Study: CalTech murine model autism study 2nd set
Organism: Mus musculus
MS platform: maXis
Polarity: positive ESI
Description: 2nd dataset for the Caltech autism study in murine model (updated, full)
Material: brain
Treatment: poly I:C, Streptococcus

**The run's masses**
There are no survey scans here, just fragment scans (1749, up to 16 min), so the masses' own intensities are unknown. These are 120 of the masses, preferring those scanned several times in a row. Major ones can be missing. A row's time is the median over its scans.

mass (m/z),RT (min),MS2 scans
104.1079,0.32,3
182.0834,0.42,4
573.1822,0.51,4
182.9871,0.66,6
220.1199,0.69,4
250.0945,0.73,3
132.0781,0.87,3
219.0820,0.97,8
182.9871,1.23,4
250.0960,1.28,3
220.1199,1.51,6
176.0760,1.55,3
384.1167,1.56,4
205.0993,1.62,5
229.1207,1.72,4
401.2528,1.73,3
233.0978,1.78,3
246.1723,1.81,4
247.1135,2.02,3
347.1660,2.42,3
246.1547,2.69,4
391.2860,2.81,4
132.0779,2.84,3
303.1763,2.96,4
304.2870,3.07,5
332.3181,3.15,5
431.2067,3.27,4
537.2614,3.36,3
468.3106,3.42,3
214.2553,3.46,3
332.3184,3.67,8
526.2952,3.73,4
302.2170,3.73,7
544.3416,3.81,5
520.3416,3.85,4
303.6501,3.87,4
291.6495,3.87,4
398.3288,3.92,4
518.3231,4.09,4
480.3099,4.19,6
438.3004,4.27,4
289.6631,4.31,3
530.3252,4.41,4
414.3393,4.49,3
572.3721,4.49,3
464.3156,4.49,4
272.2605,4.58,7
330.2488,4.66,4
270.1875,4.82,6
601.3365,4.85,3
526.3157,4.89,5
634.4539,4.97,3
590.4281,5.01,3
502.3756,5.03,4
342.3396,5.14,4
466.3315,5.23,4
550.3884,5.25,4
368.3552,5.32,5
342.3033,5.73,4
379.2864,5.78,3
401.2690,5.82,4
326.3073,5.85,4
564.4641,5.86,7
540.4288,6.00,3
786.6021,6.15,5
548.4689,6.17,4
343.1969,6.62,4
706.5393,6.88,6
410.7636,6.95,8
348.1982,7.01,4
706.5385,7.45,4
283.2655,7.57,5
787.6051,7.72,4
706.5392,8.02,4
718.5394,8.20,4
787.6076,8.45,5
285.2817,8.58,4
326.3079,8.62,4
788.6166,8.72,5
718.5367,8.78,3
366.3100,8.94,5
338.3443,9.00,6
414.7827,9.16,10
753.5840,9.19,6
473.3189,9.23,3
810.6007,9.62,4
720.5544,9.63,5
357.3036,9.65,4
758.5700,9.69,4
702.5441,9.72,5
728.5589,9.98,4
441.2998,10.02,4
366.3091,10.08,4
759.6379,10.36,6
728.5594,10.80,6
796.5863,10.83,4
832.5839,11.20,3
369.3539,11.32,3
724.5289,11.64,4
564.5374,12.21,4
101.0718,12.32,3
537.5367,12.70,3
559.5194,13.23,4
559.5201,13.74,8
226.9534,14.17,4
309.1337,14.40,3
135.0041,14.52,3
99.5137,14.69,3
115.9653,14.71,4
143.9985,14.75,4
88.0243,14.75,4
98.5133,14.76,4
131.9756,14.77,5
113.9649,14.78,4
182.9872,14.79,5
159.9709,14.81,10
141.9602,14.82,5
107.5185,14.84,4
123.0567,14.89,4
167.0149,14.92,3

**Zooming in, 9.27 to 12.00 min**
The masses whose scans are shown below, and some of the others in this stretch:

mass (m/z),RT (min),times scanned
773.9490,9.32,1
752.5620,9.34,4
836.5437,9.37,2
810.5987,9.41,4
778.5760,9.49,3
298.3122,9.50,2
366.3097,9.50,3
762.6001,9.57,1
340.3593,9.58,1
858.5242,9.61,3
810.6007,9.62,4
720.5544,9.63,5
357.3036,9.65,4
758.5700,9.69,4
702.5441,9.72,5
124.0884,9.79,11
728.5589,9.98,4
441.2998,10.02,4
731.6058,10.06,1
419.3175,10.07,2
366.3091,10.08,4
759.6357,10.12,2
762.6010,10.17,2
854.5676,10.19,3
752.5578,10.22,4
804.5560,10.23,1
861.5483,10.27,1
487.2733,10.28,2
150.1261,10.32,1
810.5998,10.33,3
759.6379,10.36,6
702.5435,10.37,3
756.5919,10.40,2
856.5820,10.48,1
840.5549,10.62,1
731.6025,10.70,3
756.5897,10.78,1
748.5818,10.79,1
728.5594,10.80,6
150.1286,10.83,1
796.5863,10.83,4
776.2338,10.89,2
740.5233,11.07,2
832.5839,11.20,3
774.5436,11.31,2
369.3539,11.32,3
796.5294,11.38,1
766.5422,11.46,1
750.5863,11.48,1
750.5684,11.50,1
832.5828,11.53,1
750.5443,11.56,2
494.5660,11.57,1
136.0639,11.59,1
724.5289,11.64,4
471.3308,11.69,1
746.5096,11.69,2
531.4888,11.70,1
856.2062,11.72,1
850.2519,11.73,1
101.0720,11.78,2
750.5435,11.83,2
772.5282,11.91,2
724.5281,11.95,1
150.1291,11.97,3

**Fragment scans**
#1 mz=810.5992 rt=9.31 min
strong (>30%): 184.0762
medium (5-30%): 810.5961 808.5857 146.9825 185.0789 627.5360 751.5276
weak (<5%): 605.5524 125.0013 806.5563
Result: Ion C46H85NO8P+, likely [M+H]+ of C46H84NO8P; structure open. Estimated probability 0.93.

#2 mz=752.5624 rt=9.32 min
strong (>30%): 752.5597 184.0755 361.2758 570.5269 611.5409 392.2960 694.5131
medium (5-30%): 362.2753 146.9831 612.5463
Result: Assigned ions: 570.5269 C38H68NO2+, 361.2758 C23H37O3+, 184.0755 C5H15NO4P+. Composition C43H79NO7P+; not identified further. Estimated probability 0.98.

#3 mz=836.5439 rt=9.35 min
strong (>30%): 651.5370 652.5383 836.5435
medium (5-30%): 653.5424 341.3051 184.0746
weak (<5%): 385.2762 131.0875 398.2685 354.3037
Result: PS 40:6, C46H78NO10P, [M+H]+; phosphatidylserine by its class-specific fragments.

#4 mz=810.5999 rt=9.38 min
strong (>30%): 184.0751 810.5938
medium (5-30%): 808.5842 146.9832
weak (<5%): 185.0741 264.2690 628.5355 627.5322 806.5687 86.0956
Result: Ion C46H85NO8P+, likely [M+H]+ of C46H84NO8P; structure open. Estimated probability 0.93. Likely class: Glycerophospholipids.

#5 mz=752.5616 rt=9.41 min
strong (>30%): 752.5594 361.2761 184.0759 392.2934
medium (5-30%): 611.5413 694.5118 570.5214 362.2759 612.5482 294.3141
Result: Fragments: 392.2934 C20H43NO4P+, 361.2761 C23H37O3+. Composition C43H79NO7P+; not identified further. Estimated probability 0.98. Likely class: Glycerophospholipids.

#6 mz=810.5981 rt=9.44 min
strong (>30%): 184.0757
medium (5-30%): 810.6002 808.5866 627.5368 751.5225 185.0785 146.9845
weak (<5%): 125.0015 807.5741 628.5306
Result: Fragment formulas: 627.5368 C41H71O4+, 184.0757 C5H15NO4P+. Ion C46H85NO8P+, likely [M+H]+ of C46H84NO8P; structure open. Estimated probability 0.94.

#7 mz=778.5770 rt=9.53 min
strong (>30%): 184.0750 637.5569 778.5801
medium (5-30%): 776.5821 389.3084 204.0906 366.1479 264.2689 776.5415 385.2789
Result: Assigned product ions: 389.3084 C25H41O3+, 366.1479 C18H25NO5P+, 184.0750 C5H15NO4P+. Ion formula probably C45H81NO7P+. Estimated probability 0.80.

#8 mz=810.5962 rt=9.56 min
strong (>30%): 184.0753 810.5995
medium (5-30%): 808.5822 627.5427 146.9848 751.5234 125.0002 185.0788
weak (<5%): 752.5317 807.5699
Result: Ion C46H85NO8P+, likely [M+H]+ of C46H84NO8P; structure open. Estimated probability 0.93.

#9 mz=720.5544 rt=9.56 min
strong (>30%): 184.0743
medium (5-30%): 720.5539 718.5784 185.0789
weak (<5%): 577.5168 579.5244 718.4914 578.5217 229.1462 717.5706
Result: Lipid: PC 31:0 (C39H78NO8P, [M+H]+).

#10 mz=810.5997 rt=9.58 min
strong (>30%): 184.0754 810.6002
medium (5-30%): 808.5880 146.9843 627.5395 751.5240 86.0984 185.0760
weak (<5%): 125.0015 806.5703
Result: Ion C46H85NO8P+, likely [M+H]+ of C46H84NO8P; structure open. Estimated probability 0.92. Likely class: Glycerophospholipids.

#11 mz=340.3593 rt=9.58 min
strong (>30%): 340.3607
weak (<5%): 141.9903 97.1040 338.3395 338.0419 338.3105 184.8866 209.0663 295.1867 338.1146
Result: Ion formula probably C22H46NO+. This scan alone may not settle the call.

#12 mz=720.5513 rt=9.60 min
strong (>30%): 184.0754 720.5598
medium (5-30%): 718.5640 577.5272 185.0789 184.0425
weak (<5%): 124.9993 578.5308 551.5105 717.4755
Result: Assigned ions: 577.5272 C37H69O4+, 184.0754 C5H15NO4P+. Likely the lipid PC 31:0 (C39H78NO8P, [M+H]+). Estimated probability 0.89.

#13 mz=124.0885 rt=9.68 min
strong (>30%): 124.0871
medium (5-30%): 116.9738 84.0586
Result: Ion formula probably C6H10N3+. This scan alone may not settle the call.

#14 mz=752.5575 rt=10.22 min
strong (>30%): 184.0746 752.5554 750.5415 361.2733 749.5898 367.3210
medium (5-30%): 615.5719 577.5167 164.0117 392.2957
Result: Ranked ion formulas (unconfirmed): C41H80NNaO7P+, score 0.25. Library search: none.

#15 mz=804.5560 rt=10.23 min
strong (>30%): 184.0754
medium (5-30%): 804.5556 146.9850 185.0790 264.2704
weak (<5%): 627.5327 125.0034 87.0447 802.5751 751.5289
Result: Likely the lipid PC 38:7 (C46H78NO8P, [M+H]+). Estimated probability 0.83.

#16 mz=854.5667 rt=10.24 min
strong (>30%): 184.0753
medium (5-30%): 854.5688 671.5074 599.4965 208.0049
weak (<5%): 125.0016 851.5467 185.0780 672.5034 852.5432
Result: Ion formula probably C50H81NO8P+. This scan alone may not settle the call. Estimated probability 0.70.

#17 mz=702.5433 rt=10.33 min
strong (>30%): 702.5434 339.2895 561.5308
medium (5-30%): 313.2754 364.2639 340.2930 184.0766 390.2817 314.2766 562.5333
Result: Composition C39H77NO7P+; not identified further. Estimated probability 0.98.

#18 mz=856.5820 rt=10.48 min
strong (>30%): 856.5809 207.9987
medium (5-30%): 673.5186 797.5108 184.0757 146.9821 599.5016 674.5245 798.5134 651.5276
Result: Mass differences fit C3H9N to 797.5108. No confident formula. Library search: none.

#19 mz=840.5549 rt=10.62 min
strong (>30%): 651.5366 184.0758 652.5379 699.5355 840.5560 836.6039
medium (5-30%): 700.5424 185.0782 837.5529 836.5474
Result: Mass differences fit C2H8NO4P to 699.5355. Ion formula probably C49H79NO8P+.

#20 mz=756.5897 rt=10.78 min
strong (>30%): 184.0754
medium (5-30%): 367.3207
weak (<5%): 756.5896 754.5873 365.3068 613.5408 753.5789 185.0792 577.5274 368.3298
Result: Ion formula probably C43H83NO7P+. Estimated probability 0.81. Likely class: Glycerophospholipids.

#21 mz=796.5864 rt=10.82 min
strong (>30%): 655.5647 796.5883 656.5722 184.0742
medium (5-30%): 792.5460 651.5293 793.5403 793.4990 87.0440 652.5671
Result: Composition C45H83NO8P+; not identified further. Estimated probability 0.99. Likely class: Glycerophospholipids.

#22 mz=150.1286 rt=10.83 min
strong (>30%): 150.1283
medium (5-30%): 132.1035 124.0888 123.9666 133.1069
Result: Composition C10H16N+; not identified further.

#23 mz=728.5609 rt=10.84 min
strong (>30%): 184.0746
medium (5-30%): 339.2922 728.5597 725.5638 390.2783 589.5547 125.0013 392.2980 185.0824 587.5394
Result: Assigned product ions: 339.2922 C21H39O3+, 184.0746 C5H15NO4P+. Composition C41H79NO7P+; not identified further. Estimated probability 0.98.

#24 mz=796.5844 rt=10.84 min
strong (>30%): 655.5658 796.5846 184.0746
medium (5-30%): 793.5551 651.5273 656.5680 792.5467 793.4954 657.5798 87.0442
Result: Mass differences fit C2H8NO4P to 655.5658. Fragments with one fitting formula: 87.0442 C4H7O2+. No confident formula. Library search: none.

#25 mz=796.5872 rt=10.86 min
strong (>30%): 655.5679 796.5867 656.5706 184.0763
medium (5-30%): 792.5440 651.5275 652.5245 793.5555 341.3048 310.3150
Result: Composition C45H83NO8P+; not identified further. Estimated probability 0.99. Likely class: Glycerophospholipids.

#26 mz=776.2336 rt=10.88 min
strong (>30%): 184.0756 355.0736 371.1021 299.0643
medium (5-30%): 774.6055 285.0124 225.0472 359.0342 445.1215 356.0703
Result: Likely siloxane background ion. Estimated probability 0.95.

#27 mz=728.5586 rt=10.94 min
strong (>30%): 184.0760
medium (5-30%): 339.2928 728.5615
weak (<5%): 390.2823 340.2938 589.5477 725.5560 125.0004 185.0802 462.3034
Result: Composition C41H79NO7P+; not identified further. Estimated probability 0.98.

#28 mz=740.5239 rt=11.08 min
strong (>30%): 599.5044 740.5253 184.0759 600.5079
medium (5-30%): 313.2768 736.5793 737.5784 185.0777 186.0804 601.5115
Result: Composition C41H75NO8P+; not identified further. Estimated probability 1.00.

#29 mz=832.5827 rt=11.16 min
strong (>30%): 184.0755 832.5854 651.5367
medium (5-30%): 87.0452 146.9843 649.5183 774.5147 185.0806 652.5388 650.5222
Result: Ion formula probably C46H84NNaO8P+. Estimated probability 0.61.

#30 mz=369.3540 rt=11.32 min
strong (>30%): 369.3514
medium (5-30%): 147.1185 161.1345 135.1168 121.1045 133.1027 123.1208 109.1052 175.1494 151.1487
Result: Composition C27H45+; not identified further. Estimated probability 1.00.
Chance of each structure for C27H46O [M+H-H2O]+: Cholesterol, CC(C)CCCC(C)C1CCC2C3CC=C4CC(O)CCC4(C)C3CCC12C 0.10; CC(C)CCCC(C)C1CCC2C3C(O)CC4=CCCCC4(C)C3CCC12C 0.07; CC(C)CCCC(C)C1CCC2C3CC(O)C4=CCCCC4(C)C3CCC12C 0.04; CC(C)C(C)CCCC1CCC2C3CC=C4CC(O)CCC4(C)C3CCC12C 0.03; other 0.76

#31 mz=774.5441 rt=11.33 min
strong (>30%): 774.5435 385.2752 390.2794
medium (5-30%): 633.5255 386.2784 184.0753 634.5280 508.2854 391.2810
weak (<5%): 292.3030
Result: Composition C45H77NO7P+; not identified further. Estimated probability 0.97.

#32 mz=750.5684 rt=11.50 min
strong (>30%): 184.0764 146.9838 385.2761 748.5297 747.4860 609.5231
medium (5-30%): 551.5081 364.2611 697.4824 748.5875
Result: Assigned product ions: 609.5231 C34H74O6P+, 551.5081 C35H67O4+, 184.0764 C12H10NO+. Ion formula probably C40H81NO9P+. Estimated probability 0.69.

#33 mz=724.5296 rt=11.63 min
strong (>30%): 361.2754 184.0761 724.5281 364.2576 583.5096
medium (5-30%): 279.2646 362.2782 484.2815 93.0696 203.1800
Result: Fragments: 361.2754 C23H37O3+, 203.1800 C15H23+, 93.0696 C7H9+. Composition C41H75NO7P+; not identified further. Estimated probability 1.00. Likely class: Glycerophospholipids.

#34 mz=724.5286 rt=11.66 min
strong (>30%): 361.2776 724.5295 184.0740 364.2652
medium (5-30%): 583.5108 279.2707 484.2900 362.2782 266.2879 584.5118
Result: Composition C41H75NO7P+; not identified further. Estimated probability 1.00.

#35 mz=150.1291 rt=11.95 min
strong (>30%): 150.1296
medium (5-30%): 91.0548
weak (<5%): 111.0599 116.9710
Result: Composition C10H16N+; not identified further. Estimated probability 0.92.

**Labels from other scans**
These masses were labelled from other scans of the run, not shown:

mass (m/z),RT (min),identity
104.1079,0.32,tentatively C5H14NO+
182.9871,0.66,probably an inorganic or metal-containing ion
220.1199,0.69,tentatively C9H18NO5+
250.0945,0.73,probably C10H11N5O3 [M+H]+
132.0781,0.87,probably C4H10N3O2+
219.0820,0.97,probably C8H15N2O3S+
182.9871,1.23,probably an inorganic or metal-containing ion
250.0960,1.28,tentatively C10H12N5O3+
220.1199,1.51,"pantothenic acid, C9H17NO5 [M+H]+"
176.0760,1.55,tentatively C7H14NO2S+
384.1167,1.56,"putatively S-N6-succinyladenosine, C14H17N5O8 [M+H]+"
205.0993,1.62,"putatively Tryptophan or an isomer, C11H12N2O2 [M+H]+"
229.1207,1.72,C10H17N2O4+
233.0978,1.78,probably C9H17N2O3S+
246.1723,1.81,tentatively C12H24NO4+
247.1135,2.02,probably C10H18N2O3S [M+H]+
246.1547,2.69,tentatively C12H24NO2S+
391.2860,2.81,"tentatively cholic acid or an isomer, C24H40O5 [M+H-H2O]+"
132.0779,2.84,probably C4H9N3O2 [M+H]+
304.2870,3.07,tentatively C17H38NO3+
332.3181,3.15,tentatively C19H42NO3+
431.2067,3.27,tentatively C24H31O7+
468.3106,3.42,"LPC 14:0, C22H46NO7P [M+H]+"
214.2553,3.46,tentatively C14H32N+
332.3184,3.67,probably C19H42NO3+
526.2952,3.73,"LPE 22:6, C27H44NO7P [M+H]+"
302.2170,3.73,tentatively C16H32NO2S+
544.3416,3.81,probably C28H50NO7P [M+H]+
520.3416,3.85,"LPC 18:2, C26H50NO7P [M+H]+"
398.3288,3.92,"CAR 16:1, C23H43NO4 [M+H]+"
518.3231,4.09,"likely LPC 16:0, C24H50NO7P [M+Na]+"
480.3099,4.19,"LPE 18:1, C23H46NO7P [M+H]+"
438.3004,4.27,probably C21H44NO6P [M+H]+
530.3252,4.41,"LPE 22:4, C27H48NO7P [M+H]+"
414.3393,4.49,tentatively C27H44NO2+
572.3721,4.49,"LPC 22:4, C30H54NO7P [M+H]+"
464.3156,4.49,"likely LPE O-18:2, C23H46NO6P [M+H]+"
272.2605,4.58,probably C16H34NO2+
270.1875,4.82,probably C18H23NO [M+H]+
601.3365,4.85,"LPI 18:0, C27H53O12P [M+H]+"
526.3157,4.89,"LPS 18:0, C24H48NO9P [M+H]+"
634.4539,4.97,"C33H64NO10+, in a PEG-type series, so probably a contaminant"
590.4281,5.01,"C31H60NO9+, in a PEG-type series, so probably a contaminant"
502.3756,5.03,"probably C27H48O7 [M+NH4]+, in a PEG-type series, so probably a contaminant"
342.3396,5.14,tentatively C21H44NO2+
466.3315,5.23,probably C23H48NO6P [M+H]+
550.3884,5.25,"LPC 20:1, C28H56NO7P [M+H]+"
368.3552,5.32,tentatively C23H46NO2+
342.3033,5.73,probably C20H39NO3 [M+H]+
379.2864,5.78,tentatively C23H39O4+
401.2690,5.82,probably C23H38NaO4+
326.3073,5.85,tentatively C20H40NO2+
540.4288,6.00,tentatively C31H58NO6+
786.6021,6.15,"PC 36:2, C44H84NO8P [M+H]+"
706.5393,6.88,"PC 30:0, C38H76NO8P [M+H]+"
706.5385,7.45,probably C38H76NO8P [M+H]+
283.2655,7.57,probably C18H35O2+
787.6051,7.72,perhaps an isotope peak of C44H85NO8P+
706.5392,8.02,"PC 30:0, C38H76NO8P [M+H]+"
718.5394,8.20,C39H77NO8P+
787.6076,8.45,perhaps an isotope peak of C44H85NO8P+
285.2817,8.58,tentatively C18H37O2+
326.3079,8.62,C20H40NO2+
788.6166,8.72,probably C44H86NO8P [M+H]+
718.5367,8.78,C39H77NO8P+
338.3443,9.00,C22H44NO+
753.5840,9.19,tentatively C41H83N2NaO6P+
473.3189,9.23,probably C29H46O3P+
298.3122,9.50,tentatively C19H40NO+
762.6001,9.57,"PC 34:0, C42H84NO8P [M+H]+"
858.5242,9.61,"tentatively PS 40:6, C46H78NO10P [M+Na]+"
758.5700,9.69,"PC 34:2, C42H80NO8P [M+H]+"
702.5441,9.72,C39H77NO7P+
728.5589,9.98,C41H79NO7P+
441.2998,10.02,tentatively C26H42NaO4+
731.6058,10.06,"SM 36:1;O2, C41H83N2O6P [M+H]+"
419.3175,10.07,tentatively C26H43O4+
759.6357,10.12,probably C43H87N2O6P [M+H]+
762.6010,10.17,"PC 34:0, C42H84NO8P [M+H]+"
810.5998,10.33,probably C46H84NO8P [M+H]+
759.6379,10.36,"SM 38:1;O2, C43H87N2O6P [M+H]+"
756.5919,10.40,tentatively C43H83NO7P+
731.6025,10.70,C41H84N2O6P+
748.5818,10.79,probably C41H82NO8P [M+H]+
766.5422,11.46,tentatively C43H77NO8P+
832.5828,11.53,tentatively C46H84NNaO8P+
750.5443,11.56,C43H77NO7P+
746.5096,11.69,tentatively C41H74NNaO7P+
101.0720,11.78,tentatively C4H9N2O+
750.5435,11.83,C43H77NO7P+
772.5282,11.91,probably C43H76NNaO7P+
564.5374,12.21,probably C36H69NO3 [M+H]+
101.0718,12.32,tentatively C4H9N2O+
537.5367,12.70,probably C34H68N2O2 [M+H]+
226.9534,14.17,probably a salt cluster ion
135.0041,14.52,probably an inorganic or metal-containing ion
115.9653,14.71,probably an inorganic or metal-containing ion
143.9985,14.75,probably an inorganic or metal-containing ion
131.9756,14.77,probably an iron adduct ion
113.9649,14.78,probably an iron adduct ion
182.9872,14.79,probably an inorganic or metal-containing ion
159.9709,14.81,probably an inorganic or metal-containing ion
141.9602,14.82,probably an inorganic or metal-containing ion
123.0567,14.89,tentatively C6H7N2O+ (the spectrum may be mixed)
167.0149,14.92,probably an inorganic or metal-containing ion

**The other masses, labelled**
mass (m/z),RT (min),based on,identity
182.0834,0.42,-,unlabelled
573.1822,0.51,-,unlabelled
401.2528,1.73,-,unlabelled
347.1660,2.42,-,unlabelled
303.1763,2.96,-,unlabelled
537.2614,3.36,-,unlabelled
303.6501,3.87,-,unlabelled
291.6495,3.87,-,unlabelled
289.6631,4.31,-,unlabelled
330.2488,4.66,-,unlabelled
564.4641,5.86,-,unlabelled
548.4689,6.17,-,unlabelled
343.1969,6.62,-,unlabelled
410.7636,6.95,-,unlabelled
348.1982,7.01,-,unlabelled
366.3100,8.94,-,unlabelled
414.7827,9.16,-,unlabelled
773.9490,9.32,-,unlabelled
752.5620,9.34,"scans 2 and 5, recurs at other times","C43H79NO7P+ (perhaps background, or a peak's tail)"
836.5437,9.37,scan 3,"PS 40:6, C46H78NO10P [M+H]+"
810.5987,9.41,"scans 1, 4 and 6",probably C46H84NO8P [M+H]+
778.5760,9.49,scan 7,tentatively C45H81NO7P+
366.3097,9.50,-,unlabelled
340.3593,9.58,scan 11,tentatively C22H46NO+
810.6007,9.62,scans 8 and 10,probably C46H84NO8P [M+H]+
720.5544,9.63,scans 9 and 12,"PC 31:0, C39H78NO8P [M+H]+"
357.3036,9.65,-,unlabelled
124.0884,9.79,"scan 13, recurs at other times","tentatively C6H10N3+ (perhaps background, or a peak's tail)"
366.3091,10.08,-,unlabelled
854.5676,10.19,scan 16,tentatively C50H81NO8P+
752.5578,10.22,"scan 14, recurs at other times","unlabelled (perhaps background, or a peak's tail)"
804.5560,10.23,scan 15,"likely PC 38:7, C46H78NO8P [M+H]+"
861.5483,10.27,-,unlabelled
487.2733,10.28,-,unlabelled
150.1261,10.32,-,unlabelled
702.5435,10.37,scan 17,C39H77NO7P+
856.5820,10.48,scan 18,unlabelled
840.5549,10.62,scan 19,tentatively C49H79NO8P+
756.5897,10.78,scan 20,tentatively C43H83NO7P+
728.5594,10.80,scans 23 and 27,C41H79NO7P+
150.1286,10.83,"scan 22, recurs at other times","probably C10H16N+ (perhaps background, or a peak's tail)"
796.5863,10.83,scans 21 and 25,C45H83NO8P+
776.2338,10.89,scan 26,probably a siloxane background ion
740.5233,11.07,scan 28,C41H75NO8P+
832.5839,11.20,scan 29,tentatively C46H84NNaO8P+
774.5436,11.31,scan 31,C45H77NO7P+
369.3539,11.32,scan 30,C27H45+
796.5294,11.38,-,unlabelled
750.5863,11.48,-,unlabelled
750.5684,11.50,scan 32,tentatively C40H81NO9P+
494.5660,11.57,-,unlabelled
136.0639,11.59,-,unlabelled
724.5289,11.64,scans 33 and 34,C41H75NO7P+
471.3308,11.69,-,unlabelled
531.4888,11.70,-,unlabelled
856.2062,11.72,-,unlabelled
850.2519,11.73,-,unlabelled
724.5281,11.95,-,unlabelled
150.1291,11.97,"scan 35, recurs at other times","C10H16N+ (perhaps background, or a peak's tail)"
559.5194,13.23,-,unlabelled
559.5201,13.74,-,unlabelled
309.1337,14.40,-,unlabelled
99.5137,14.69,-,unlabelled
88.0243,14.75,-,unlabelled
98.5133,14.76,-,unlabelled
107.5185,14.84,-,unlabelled